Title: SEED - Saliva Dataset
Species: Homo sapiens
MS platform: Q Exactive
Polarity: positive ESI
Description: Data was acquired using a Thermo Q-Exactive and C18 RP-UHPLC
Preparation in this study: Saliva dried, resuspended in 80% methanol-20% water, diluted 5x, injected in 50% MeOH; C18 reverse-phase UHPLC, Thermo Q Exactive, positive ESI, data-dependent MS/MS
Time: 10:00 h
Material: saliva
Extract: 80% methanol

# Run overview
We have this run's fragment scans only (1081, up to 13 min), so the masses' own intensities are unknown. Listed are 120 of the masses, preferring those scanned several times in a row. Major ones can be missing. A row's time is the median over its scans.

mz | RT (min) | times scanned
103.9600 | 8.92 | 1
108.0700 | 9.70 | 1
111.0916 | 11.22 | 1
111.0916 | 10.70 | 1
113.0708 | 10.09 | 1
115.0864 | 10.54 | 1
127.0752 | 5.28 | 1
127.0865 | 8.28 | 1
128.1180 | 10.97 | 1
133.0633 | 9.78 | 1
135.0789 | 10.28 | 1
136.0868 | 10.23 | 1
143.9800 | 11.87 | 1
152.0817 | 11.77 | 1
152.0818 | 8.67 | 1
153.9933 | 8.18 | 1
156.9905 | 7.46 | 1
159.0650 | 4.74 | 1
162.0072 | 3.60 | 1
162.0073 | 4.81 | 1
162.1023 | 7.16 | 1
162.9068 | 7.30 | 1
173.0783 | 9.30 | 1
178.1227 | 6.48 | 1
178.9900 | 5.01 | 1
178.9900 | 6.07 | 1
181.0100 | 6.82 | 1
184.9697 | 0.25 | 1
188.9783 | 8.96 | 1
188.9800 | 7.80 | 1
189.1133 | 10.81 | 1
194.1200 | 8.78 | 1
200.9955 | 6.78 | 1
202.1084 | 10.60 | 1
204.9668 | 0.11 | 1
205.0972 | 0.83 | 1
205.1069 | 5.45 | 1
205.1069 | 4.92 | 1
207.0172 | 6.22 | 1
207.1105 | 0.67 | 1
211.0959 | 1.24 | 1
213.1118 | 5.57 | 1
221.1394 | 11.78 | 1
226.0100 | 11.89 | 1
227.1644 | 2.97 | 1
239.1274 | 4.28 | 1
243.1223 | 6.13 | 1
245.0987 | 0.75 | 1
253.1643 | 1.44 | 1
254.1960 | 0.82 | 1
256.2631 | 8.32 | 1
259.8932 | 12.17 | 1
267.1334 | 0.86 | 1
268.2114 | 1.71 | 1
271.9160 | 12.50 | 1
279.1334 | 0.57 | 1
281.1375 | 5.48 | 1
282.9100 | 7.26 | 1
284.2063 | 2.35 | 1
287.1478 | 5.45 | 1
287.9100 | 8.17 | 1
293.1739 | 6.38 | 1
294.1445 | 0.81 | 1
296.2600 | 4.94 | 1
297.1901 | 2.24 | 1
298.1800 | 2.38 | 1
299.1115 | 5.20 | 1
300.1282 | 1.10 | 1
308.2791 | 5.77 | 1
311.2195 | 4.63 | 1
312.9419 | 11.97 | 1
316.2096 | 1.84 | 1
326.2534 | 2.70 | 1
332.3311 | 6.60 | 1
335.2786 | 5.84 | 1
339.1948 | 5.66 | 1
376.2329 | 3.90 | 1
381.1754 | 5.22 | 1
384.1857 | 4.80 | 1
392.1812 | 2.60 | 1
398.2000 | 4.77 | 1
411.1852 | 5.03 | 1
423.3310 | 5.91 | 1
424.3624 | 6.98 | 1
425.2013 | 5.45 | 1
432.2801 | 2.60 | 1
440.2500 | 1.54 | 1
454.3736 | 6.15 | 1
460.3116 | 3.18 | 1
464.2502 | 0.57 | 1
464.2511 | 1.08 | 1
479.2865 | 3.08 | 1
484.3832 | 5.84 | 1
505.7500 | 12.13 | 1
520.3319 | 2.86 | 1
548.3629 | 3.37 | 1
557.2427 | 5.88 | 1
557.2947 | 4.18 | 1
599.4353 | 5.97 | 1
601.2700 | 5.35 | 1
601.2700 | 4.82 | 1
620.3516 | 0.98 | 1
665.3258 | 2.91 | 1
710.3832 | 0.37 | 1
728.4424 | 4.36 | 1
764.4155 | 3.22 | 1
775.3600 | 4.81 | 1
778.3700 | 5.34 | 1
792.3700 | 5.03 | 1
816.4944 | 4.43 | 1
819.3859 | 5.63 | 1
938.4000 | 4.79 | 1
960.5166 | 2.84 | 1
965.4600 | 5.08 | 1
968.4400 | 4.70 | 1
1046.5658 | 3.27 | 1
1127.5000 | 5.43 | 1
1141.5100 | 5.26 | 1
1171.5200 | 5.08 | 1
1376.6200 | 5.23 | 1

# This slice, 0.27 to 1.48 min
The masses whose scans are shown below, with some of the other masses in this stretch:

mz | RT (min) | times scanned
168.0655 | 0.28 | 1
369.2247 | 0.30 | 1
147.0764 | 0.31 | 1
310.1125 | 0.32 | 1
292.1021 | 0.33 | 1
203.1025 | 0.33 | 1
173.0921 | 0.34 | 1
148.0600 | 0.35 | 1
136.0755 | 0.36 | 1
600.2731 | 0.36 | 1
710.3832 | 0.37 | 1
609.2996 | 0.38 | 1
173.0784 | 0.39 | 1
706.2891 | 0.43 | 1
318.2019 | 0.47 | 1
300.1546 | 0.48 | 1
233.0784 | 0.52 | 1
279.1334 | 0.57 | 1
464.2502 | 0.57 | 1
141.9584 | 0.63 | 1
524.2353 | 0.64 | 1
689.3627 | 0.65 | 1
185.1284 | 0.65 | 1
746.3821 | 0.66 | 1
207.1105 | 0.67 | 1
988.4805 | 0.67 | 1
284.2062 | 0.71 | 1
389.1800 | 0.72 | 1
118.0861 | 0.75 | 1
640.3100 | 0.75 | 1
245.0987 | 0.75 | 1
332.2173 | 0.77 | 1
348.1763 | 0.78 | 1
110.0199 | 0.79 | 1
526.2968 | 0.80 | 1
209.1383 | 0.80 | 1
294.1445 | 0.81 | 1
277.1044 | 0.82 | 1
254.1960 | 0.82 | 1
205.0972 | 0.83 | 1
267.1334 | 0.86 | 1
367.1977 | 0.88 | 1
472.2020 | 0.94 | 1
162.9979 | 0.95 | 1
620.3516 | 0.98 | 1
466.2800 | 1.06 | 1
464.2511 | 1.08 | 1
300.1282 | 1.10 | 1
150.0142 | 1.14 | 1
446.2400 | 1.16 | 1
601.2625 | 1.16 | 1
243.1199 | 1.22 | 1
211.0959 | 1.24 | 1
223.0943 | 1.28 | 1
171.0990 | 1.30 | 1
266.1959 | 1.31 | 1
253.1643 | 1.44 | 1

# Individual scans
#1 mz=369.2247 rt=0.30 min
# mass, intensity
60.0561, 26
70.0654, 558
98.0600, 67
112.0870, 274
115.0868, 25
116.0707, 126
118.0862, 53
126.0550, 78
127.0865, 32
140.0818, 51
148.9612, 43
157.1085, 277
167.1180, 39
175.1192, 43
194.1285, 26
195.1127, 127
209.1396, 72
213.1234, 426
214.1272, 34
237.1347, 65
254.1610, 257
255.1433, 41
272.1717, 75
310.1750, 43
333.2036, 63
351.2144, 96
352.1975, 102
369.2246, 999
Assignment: Likely H-arg-pro-pro-oh sulfate salt, NC(N)=NCCCC(N)C(=O)N1CCCC1C(=O)N1CCCC1C(=O)O or a close isomer (C16H28N6O4, [M+H]+). Confidence 0.76. Likely class: Polypeptides.
Annotated peaks:
- 369.2246 = C16H29N6O4+ (precursor)
- 352.1975 = C16H26N5O4+ (loss of NH3)
- 351.2144 = C16H27N6O3+ (loss of H2O)
- 333.2036 = C16H25N6O2+ (loss of 2 H2O)
- 272.1717 = C11H22N5O3+ (loss of C5H7NO)
- 254.1610 = C11H20N5O2+
- 237.1347 = C11H17N4O2+
- 213.1234 = C10H17N2O3+
- 209.1396 = C10H17N4O+
- 195.1127 = C10H15N2O2+
- 194.1285 = C10H16N3O+
- 175.1192 = C6H15N4O2+
- 167.1180 = C9H15N2O+
- 157.1085 = C6H13N4O+
- 140.0818 = C6H10N3O+
- 127.0865 = C6H11N2O+
- 126.0550 = C6H8NO2+
- 118.0862 = C5H12NO2+
- 116.0707 = C5H10NO2+
- 115.0868 = C5H11N2O+
- 112.0870 = C5H10N3+
- 98.0600 = C5H8NO+
- 70.0654 = C4H8N+

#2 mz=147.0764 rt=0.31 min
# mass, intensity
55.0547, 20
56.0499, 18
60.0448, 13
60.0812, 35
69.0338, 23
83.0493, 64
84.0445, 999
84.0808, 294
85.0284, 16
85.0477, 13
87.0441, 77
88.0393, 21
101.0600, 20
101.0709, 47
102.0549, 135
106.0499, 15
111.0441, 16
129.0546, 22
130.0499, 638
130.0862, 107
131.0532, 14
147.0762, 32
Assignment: [M+H]+ of Glutamine (C5H10N2O3); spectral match. N=C(O)CCC(N)C(=O)O.
Annotated peaks:
- 147.0762 = C5H11N2O3+ (precursor)
- 130.0499 = C5H8NO3+ (loss of NH3)
- 102.0549 = C4H8NO2+ (loss of CH3NO)
- 101.0709 = C4H9N2O+ (loss of CH2O2)
- 85.0284 = C4H5O2+ (loss of CH6N2O)
- 84.0445 = C4H6NO+ (loss of CH5NO2)
- 56.0499 = C3H6N+ (loss of C2H5NO3)

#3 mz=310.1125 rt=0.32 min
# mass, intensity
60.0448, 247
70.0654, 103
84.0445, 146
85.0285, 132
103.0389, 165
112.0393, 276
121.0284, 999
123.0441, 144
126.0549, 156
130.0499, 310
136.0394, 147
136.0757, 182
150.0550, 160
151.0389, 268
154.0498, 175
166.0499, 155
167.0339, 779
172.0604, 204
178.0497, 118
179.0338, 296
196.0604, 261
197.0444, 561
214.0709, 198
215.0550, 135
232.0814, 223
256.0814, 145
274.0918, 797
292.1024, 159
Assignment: Putatively N-acetylneuraminate (C11H19NO9, [M+H]+): CC(O)=NC1C(O)CC(O)(C(=O)O)OC1C(O)C(O)CO The isomer Aceneuramic acid (CC(=O)NC(C(O)CC(=O)C(=O)O)C(O)C(O)C(O)CO) fits about as well.
Annotated peaks:
- 292.1024 = C11H18NO8+ (loss of H2O)
- 274.0918 = C11H16NO7+ (loss of 2 H2O)
- 256.0814 = C11H14NO6+ (loss of 3 H2O)
- 232.0814 = C9H14NO6+ (loss of C2H6O3)
- 215.0550 = C9H11O6+
- 214.0709 = C9H12NO5+
- 197.0444 = C9H9O5+
- 196.0604 = C9H10NO4+
- 179.0338 = C9H7O4+
- 178.0497 = C9H8NO3+
- 172.0604 = C7H10NO4+
- 167.0339 = C8H7O4+
- 166.0499 = C8H8NO3+
- 154.0498 = C7H8NO3+
- 151.0389 = C8H7O3+
- 150.0550 = C8H8NO2+
- 136.0394 = C7H6NO2+
- 130.0499 = C5H8NO3+
- 126.0549 = C6H8NO2+
- 123.0441 = C7H7O2+
- 121.0284 = C7H5O2+
- 112.0393 = C5H6NO2+
- 103.0389 = C4H7O3+
- 85.0285 = C4H5O2+
- 84.0445 = C4H6NO+
- 60.0448 = C2H6NO+

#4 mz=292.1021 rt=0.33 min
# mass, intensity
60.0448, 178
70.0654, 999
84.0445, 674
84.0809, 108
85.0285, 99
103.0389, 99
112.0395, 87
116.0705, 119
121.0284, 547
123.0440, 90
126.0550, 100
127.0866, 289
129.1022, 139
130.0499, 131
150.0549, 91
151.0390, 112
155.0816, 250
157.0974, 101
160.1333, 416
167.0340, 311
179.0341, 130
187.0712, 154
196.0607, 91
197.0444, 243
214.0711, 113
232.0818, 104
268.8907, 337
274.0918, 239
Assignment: Comes out with scan 3, and the two masses fit one molecule, C11H19NO9, as [M+H]+ there and [M+H-H2O]+ here. That would make the ion C11H18NO8+.
Annotated peaks:
- 274.0918 = C11H16NO7+ (loss of H2O)
- 232.0818 = C9H14NO6+ (loss of C2H4O2)
- 214.0711 = C9H12NO5+ (loss of C2H6O3)
- 197.0444 = C9H9O5+
- 196.0607 = C9H10NO4+
- 179.0341 = C9H7O4+
- 167.0340 = C8H7O4+
- 160.1333 = C8H18NO2+
- 151.0390 = C8H7O3+
- 150.0549 = C8H8NO2+
- 130.0499 = C5H8NO3+
- 126.0550 = C6H8NO2+
- 123.0440 = C7H7O2+
- 121.0284 = C7H5O2+
- 116.0705 = C5H10NO2+
- 112.0395 = C5H6NO2+
- 103.0389 = C4H7O3+
- 85.0285 = C4H5O2+
- 84.0809 = C5H10N+
- 84.0445 = C4H6NO+
- 70.0654 = C4H8N+
- 60.0448 = C2H6NO+

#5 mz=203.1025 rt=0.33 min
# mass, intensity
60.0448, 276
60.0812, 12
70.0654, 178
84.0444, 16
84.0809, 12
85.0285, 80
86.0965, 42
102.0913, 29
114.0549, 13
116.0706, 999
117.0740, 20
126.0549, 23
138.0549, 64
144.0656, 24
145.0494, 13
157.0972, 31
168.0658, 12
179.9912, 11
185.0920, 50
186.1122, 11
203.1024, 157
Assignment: Composition C8H15N2O4+; not identified further. Confidence 1.00. Likely class: Carboxylic acids and derivatives.
Annotated peaks:
- 203.1024 = C8H15N2O4+ (precursor)
- 185.0920 = C8H13N2O3+ (loss of H2O)
- 138.0549 = C7H8NO2+
- 116.0706 = C5H10NO2+ (loss of C3H5NO2)
- 86.0965 = C5H12N+
- 85.0285 = C4H5O2+
- 70.0654 = C4H8N+
- 60.0448 = C2H6NO+

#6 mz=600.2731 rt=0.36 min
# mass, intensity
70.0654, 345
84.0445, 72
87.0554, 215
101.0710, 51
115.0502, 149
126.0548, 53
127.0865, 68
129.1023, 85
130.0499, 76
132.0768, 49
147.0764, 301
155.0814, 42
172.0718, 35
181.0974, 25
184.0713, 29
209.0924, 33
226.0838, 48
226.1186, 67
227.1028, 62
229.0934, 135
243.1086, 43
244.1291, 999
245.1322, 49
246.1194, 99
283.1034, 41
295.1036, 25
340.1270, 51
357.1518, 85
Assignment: Ion C23H38N9O10+, likely [M+H]+ of C23H37N9O10; structure open. Confidence 0.91.
Annotated peaks:
- 246.1194 = C8H16N5O4+
- 244.1291 = C10H18N3O4+
- 226.1186 = C10H16N3O3+
- 226.0838 = C10H8N7+
- 155.0814 = C7H11N2O2+
- 147.0764 = C5H11N2O3+
- 132.0768 = C4H10N3O2+
- 130.0499 = C5H8NO3+
- 129.1023 = C6H13N2O+
- 127.0865 = C6H11N2O+
- 126.0548 = C6H8NO2+
- 115.0502 = C4H7N2O2+
- 101.0710 = C4H9N2O+
- 87.0554 = C3H7N2O+
- 84.0445 = C4H6NO+
- 70.0654 = C4H8N+

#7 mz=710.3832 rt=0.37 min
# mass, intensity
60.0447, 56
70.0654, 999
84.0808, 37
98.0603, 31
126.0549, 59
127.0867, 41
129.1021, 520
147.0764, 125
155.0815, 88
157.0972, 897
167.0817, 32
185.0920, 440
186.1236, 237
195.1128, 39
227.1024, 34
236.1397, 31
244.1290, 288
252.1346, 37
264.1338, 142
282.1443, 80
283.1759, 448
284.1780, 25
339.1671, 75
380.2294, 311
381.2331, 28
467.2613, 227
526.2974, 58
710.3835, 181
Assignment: Ion C31H52N9O10+, likely [M+H]+ of C31H51N9O10; structure open. Confidence 0.98. Likely class: Polypeptides.
Annotated peaks:
- 710.3835 = C31H52N9O10+ (precursor)
- 282.1443 = C13H20N3O4+
- 264.1338 = C13H18N3O3+
- 244.1290 = C10H18N3O4+
- 186.1236 = C8H16N3O2+
- 185.0920 = C8H13N2O3+
- 157.0972 = C7H13N2O2+
- 155.0815 = C7H11N2O2+
- 147.0764 = C5H11N2O3+
- 129.1021 = C6H13N2O+
- 127.0867 = C6H11N2O+
- 126.0549 = C6H8NO2+
- 70.0654 = C4H8N+
- 60.0447 = C2H6NO+
Chance of each structure for C31H51N9O10 [M+H]+:
- NCCCCC(NC(=O)CNC(=O)C1CCCN1C(=O)C1CCCN1C(=O)C(N)CO)C(=O)N1CCCC1C(=O)NC(CCC(N)=O)C(=O)O (in silico): 0.13
- something else: 0.87

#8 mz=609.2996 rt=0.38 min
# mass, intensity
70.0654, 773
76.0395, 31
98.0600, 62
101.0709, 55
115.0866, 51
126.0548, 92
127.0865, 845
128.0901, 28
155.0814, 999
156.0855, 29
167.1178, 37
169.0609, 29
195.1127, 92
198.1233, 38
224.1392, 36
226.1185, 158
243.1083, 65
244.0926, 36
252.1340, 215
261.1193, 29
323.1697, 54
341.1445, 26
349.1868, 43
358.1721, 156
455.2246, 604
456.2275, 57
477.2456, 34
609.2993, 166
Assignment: Ion C26H41N8O9+, likely [M+H]+ of C26H40N8O9; structure open. Confidence 0.99.
Annotated peaks:
- 609.2993 = C26H41N8O9+ (precursor)
- 455.2246 = C19H31N6O7+
- 358.1721 = C14H24N5O6+
- 252.1340 = C12H18N3O3+
- 226.1185 = C10H16N3O3+
- 195.1127 = C10H15N2O2+
- 155.0814 = C7H11N2O2+
- 127.0865 = C6H11N2O+
- 126.0548 = C6H8NO2+
- 115.0866 = C5H11N2O+
- 101.0709 = C4H9N2O+
- 98.0600 = C5H8NO+
- 70.0654 = C4H8N+
Chance of each structure for C26H40N8O9 [M+H]+:
- NCC(=O)N1CCCC1C(=O)N1CCCC1C(=O)N1CCCC1C(=O)NC(CCC(N)=O)C(=O)NCC(=O)NCC(=O)O (in silico): 0.20
- something else: 0.80

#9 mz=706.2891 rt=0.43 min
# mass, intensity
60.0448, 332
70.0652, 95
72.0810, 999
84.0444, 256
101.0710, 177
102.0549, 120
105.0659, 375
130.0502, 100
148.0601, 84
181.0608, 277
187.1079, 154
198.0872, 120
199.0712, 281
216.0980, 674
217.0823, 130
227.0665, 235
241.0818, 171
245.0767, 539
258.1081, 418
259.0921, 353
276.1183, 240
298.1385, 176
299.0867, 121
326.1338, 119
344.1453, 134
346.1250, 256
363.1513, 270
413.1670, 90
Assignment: Ion C27H44N7O15+, likely [M+H]+ of C27H43N7O15; structure open. Confidence 0.98.
Annotated peaks:
- 326.1338 = C14H20N3O6+
- 276.1183 = C10H18N3O6+
- 259.0921 = C10H15N2O6+
- 258.1081 = C10H16N3O5+
- 245.0767 = C9H13N2O6+
- 199.0712 = C8H11N2O4+
- 198.0872 = C8H12N3O3+
- 187.1079 = C8H15N2O3+
- 181.0608 = C8H9N2O3+
- 148.0601 = C5H10NO4+
- 130.0502 = C5H8NO3+
- 105.0659 = C3H9N2O2+
- 102.0549 = C4H8NO2+
- 101.0710 = C4H9N2O+
- 84.0444 = C4H6NO+
- 72.0810 = C4H10N+
- 70.0652 = C4H8N+
- 60.0448 = C2H6NO+

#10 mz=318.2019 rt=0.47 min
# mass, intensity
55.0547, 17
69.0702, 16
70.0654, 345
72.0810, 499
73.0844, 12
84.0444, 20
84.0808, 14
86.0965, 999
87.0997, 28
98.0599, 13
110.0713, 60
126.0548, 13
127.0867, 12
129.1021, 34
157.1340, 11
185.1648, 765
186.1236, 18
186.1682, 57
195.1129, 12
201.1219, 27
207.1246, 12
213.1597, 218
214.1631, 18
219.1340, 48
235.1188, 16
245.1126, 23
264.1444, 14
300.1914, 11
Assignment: Ion C14H28N3O5+, likely [M+H]+ of C14H27N3O5; structure open. Confidence 0.98. Likely class: Polypeptides.
Annotated peaks:
- 219.1340 = C9H19N2O4+ (loss of C5H9NO)
- 213.1597 = C11H21N2O2+
- 185.1648 = C10H21N2O+
- 110.0713 = C5H8N3+
- 86.0965 = C5H12N+
- 72.0810 = C4H10N+
- 70.0654 = C4H8N+
Chance of each structure for C14H27N3O5 [M+H]+:
- Val-Ile-Ser, CCC(C)C(NC(=O)C(N)C(C)C)C(=O)NC(CO)C(=O)O: 0.13
- Val-Leu-Ser, CC(C)CC(NC(=O)C(N)C(C)C)C(=O)NC(CO)C(=O)O: 0.06
- Ile-Val-Ser, CCC(C)C(N)C(=O)NC(C(=O)NC(CO)C(=O)O)C(C)C: 0.06
- Leu-Val-Ser, CC(C)CC(N)C(=O)NC(C(=O)NC(CO)C(=O)O)C(C)C: 0.03
- something else: 0.72

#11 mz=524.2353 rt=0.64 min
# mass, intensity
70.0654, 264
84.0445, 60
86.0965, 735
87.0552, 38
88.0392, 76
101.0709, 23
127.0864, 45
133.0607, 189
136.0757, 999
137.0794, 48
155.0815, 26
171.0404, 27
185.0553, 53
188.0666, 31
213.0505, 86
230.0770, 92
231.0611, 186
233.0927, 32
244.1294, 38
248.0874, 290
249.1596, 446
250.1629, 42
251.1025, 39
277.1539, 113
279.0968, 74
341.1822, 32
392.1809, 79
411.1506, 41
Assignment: Ion C23H34N5O9+, likely [M+H]+ of C23H33N5O9; structure open. Confidence 0.97. Likely class: Polypeptides.
Annotated peaks:
- 411.1506 = C17H23N4O8+
- 392.1809 = C19H26N3O6+
- 279.0968 = C13H15N2O5+
- 277.1539 = C15H21N2O3+
- 249.1596 = C14H21N2O2+
- 248.0874 = C8H14N3O6+
- 231.0611 = C8H11N2O6+
- 230.0770 = C8H12N3O5+
- 213.0505 = C8H9N2O5+
- 185.0553 = C7H9N2O4+
- 136.0757 = C8H10NO+
- 133.0607 = C4H9N2O3+
- 127.0864 = C6H11N2O+
- 88.0392 = C3H6NO2+
- 86.0965 = C5H12N+
- 84.0445 = C4H6NO+
- 70.0654 = C4H8N+

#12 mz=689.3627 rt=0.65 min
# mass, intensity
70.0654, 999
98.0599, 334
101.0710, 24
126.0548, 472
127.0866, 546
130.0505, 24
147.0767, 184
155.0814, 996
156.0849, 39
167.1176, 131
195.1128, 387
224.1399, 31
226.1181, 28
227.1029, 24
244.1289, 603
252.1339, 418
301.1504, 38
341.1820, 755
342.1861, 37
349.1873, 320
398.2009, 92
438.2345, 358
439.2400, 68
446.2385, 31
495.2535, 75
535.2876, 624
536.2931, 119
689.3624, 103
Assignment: Ion C32H49N8O9+, likely [M+H]+ of C32H48N8O9; structure open. Confidence 0.99. Likely class: Polypeptides.
Annotated peaks:
- 689.3624 = C32H49N8O9+ (precursor)
- 438.2345 = C20H32N5O6+
- 252.1339 = C12H18N3O3+
- 244.1289 = C10H18N3O4+
- 195.1128 = C10H15N2O2+
- 167.1176 = C9H15N2O+
- 155.0814 = C7H11N2O2+
- 147.0767 = C5H11N2O3+
- 127.0866 = C6H11N2O+
- 126.0548 = C6H8NO2+
- 98.0599 = C5H8NO+
- 70.0654 = C4H8N+
Chance of each structure for C32H48N8O9 [M+H]+:
- NCC(=O)N1CCCC1C(=O)N1CCCC1C(=O)N1CCCC1C(=O)N1CCCC1C(=O)N1CCCC1C(=O)NC(CCC(N)=O)C(=O)O (in silico): 0.22
- something else: 0.78

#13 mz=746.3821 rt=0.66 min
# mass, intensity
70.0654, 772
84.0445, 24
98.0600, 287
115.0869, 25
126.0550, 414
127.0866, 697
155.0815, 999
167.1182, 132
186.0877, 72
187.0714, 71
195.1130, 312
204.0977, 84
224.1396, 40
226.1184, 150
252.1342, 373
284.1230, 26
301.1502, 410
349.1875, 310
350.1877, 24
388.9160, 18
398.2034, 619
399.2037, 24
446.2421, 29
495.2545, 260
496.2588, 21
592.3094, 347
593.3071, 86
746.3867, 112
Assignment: Ion C34H52N9O10+, likely [M+H]+ of C34H51N9O10; structure open. Confidence 0.95.
Annotated peaks:
- 746.3867 = C34H52N9O10+ (precursor)
- 252.1342 = C12H18N3O3+
- 226.1184 = C10H16N3O3+
- 224.1396 = C11H18N3O2+
- 204.0977 = C7H14N3O4+
- 195.1130 = C10H15N2O2+
- 187.0714 = C7H11N2O4+
- 186.0877 = C7H12N3O3+
- 167.1182 = C9H15N2O+
- 155.0815 = C7H11N2O2+
- 127.0866 = C6H11N2O+
- 126.0550 = C6H8NO2+
- 98.0600 = C5H8NO+
- 70.0654 = C4H8N+

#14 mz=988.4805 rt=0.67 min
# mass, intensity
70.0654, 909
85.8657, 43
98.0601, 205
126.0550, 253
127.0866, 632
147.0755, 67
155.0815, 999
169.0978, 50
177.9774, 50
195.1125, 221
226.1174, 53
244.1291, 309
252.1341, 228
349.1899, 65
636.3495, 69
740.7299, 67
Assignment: Fragments with one fitting formula: 98.0601 C5H8NO+, 70.0654 C4H8N+. Commonly read as 70.0654 (proline immonium), though other structures fit. No formula scored well. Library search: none.

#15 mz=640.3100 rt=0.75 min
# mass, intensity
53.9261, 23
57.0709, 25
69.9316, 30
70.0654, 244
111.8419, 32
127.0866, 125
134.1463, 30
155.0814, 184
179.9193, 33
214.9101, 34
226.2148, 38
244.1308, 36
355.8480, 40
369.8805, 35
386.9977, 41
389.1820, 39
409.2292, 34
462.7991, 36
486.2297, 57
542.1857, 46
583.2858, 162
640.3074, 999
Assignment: Ion formula probably C29H43N7NaO8+. Another ion of the same compound would help confirm this. Confidence 0.63.
Annotated peaks:
- 640.3074 = C29H43N7NaO8+ (precursor)
- 155.0814 = C7H11N2O2+
- 127.0866 = C6H11N2O+
- 70.0654 = C4H8N+

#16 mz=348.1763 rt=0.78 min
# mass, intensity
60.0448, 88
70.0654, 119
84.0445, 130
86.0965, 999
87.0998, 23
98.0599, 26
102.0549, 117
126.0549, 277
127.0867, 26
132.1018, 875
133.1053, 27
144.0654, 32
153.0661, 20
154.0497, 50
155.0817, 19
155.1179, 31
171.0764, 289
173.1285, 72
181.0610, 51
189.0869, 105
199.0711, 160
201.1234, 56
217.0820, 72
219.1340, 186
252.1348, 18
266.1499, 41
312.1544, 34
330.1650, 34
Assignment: Ion C14H26N3O7+, likely [M+H]+ of C14H25N3O7; structure open. Confidence 0.92.
Annotated peaks:
- 266.1499 = C13H20N3O3+
- 219.1340 = C9H19N2O4+
- 217.0820 = C8H13N2O5+
- 201.1234 = C9H17N2O3+
- 199.0711 = C8H11N2O4+
- 189.0869 = C7H13N2O4+
- 181.0610 = C8H9N2O3+
- 173.1285 = C8H17N2O2+
- 171.0764 = C7H11N2O3+
- 154.0497 = C7H8NO3+
- 132.1018 = C6H14NO2+
- 126.0549 = C6H8NO2+
- 102.0549 = C4H8NO2+
- 86.0965 = C5H12N+
- 84.0445 = C4H6NO+
- 70.0654 = C4H8N+
- 60.0448 = C2H6NO+

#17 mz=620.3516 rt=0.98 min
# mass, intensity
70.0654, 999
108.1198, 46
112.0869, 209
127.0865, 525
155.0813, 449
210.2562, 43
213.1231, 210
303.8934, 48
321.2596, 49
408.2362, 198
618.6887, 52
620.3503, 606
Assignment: Ion C28H46N9O7+, likely [M+H]+ of C28H45N9O7; structure open. Confidence 1.00. Likely class: Polypeptides.
Annotated peaks:
- 620.3503 = C28H46N9O7+ (precursor)
- 213.1231 = C10H17N2O3+
- 155.0813 = C7H11N2O2+
- 127.0865 = C6H11N2O+
- 112.0869 = C5H10N3+
- 70.0654 = C4H8N+
Chance of each structure for C28H45N9O7 [M+H]+:
- NCC(=O)N1CCCC1C(=O)NC(CCCN=C(N)N)C(=O)N1CCCC1C(=O)N1CCCC1C(=O)N1CCCC1C(=O)O: 0.36
- something else: 0.64

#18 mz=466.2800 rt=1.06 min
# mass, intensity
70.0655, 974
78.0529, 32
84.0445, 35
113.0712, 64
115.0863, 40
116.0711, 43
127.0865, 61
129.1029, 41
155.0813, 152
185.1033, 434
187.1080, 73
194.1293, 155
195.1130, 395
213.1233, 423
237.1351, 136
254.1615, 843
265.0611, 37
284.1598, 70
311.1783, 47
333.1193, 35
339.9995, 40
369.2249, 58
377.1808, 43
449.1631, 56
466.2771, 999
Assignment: Ion C21H36N7O5+, likely [M+H]+ of C21H35N7O5; structure open. Confidence 0.96.
Annotated peaks:
- 466.2771 = C21H36N7O5+ (precursor)
- 377.1808 = C18H25N4O5+ (loss of C3H11N3)
- 369.2249 = C16H29N6O4+ (loss of C5H7NO)
- 284.1598 = C13H22N3O4+
- 254.1615 = C11H20N5O2+
- 237.1351 = C11H17N4O2+
- 213.1233 = C10H17N2O3+
- 195.1130 = C10H15N2O2+
- 194.1293 = C10H16N3O+
- 185.1033 = C7H13N4O2+
- 155.0813 = C7H11N2O2+
- 129.1029 = C6H13N2O+
- 127.0865 = C6H11N2O+
- 116.0711 = C5H10NO2+
- 115.0863 = C5H11N2O+
- 113.0712 = C5H9N2O+
- 70.0655 = C4H8N+
Chance of each structure for C21H35N7O5 [M+H]+:
- N=C(N)NCCCC(NC(=O)C1CCCN1)C(=O)N1CCCC1C(=O)N1CCCC1C(=O)O (in silico): 0.19
- N=C(N)NCCCC(N)C(=O)N1CCCC1C(=O)N1CCCC1C(=O)N1CCCC1C(=O)O (in silico): 0.03
- something else: 0.78

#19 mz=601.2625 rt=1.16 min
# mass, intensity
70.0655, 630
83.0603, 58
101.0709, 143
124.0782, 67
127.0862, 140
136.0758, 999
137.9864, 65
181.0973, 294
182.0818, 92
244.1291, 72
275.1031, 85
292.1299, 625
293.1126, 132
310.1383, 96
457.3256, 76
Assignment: Ion C28H37N6O9+, likely [M+H]+ of C28H36N6O9; structure open. Confidence 0.96. Likely class: Polypeptides.
Annotated peaks:
- 293.1126 = C14H17N2O5+
- 292.1299 = C14H18N3O4+
- 244.1291 = C10H18N3O4+
- 182.0818 = C9H12NO3+
- 181.0973 = C9H13N2O2+
- 136.0758 = C8H10NO+
- 127.0862 = C6H11N2O+
- 101.0709 = C4H9N2O+
- 83.0603 = C4H7N2+
- 70.0655 = C4H8N+
Chance of each structure for C28H36N6O9 [M+H]+:
- NC(=O)CCC(NC(=O)C(N)Cc1ccc(O)cc1)C(=O)NC(CCC(N)=O)C(=O)NC(Cc1ccc(O)cc1)C(=O)O (in silico): 0.22
- something else: 0.78

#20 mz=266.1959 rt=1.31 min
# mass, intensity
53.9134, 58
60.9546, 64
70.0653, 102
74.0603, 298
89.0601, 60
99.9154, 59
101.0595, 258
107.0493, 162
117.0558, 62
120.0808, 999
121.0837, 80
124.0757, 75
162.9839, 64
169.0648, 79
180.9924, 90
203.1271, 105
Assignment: Candidate ion formulas, none certain: C12H28NO5+, score 0.71. Assuming C12H28NO5+: fragments: 203.1271 C10H19O4+, 107.0493 C7H7O+, 101.0595 C5H9O2+, 89.0601 C4H9O2+. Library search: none.

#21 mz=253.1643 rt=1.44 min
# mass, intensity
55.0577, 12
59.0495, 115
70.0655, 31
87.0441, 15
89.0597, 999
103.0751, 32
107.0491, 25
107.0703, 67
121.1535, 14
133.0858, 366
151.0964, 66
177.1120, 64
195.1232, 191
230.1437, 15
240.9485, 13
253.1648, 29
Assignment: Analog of Tetraethyleneglycol monobutyl ether (CCCCOCCOCCOCCOCCO); mass difference +1.9793, +O -CH2. 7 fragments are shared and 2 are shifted. So [M+H]+ of C11H24O6. Treat the relationship as a lead only.
Annotated peaks:
- 253.1648 = C11H25O6+ (precursor)
- 195.1232 = C8H19O5+ (loss of C3H6O)
- 177.1120 = C8H17O4+ (loss of C3H8O2)
- 151.0964 = C6H15O4+
- 133.0858 = C6H13O3+
- 107.0703 = C4H11O3+
- 103.0751 = C5H11O2+
- 89.0597 = C4H9O2+
- 87.0441 = C4H7O2+
- 59.0495 = C3H7O+

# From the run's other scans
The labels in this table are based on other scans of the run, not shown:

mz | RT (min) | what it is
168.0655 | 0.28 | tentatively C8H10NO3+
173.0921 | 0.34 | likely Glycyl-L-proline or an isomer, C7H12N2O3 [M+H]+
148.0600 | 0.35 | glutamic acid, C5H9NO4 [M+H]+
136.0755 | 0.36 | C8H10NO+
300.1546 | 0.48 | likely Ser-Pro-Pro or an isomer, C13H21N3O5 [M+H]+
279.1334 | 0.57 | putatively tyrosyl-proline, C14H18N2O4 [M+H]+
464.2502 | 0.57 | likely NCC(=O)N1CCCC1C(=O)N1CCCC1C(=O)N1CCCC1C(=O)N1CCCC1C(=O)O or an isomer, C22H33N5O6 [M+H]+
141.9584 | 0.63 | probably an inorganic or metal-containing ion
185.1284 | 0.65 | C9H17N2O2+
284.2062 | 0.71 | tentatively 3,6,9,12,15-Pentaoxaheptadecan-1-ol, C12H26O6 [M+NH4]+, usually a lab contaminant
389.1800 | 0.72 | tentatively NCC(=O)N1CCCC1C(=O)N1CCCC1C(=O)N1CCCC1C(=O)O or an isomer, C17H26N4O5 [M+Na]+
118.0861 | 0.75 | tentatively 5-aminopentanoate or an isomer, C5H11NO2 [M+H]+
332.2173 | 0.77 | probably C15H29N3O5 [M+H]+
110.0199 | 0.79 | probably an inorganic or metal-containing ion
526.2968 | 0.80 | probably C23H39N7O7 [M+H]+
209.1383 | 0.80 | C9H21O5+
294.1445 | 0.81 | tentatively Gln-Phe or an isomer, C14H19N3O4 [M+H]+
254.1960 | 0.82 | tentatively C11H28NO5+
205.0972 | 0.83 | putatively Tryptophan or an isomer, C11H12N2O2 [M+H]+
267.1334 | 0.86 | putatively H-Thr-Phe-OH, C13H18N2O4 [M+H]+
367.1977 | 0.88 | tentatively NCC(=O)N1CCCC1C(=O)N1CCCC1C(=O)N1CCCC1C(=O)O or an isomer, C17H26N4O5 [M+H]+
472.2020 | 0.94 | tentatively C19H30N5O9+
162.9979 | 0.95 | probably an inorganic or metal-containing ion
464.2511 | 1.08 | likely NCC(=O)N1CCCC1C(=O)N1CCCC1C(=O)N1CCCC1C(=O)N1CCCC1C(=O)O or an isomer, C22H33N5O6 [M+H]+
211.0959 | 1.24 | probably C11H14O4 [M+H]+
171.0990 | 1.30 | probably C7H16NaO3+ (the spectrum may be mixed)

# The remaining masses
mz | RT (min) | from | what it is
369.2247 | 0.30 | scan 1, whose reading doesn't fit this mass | unlabelled
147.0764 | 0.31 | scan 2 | putatively Glutamine, C5H10N2O3 [M+H]+
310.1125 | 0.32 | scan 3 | putatively N-acetylneuraminate or an isomer, C11H19NO9 [M+H]+
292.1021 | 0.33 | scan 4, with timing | probably [M+H-H2O]+ of the molecule that gives 310.1125 (putatively N-acetylneuraminate or an isomer)
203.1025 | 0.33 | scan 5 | C8H15N2O4+
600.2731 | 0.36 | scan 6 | probably C23H37N9O10 [M+H]+
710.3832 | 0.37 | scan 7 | probably C31H51N9O10 [M+H]+
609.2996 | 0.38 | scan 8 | probably C26H40N8O9 [M+H]+
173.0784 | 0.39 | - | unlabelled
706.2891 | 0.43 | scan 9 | probably C27H43N7O15 [M+H]+
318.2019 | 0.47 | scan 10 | probably C14H27N3O5 [M+H]+
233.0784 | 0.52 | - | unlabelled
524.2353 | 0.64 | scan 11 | probably C23H33N5O9 [M+H]+
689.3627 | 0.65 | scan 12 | probably C32H48N8O9 [M+H]+
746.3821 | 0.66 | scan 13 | probably C34H51N9O10 [M+H]+
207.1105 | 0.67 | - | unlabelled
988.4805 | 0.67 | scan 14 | unlabelled
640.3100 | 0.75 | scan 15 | tentatively C29H43N7NaO8+
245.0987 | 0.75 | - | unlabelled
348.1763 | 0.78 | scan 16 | probably C14H25N3O7 [M+H]+
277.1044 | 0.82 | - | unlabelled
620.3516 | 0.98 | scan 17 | probably C28H45N9O7 [M+H]+
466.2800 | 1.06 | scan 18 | probably C21H35N7O5 [M+H]+
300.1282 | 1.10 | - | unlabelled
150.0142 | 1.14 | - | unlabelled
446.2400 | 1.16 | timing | probably [M+H-H2O]+ of the molecule that gives 464.2511 (C22H33N5O6)
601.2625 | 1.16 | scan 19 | probably C28H36N6O9 [M+H]+
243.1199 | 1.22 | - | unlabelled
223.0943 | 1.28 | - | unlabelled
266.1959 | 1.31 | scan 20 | unlabelled
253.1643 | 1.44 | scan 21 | probably C11H24O6 [M+H]+

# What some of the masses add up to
- At 0.32 min, 2 masses probably come from one molecule, putatively N-acetylneuraminate or an isomer (C11H19NO9): 310.1125 [M+H]+ and 292.1021 [M+H-H2O]+.
- At 1.08 min, 2 masses probably come from one molecule, likely NCC(=O)N1CCCC1C(=O)N1CCCC1C(=O)N1CCCC1C(=O)N1CCCC1C(=O)O or an isomer (C22H33N5O6): 464.2511 [M+H]+ and 446.2400 [M+H-H2O]+.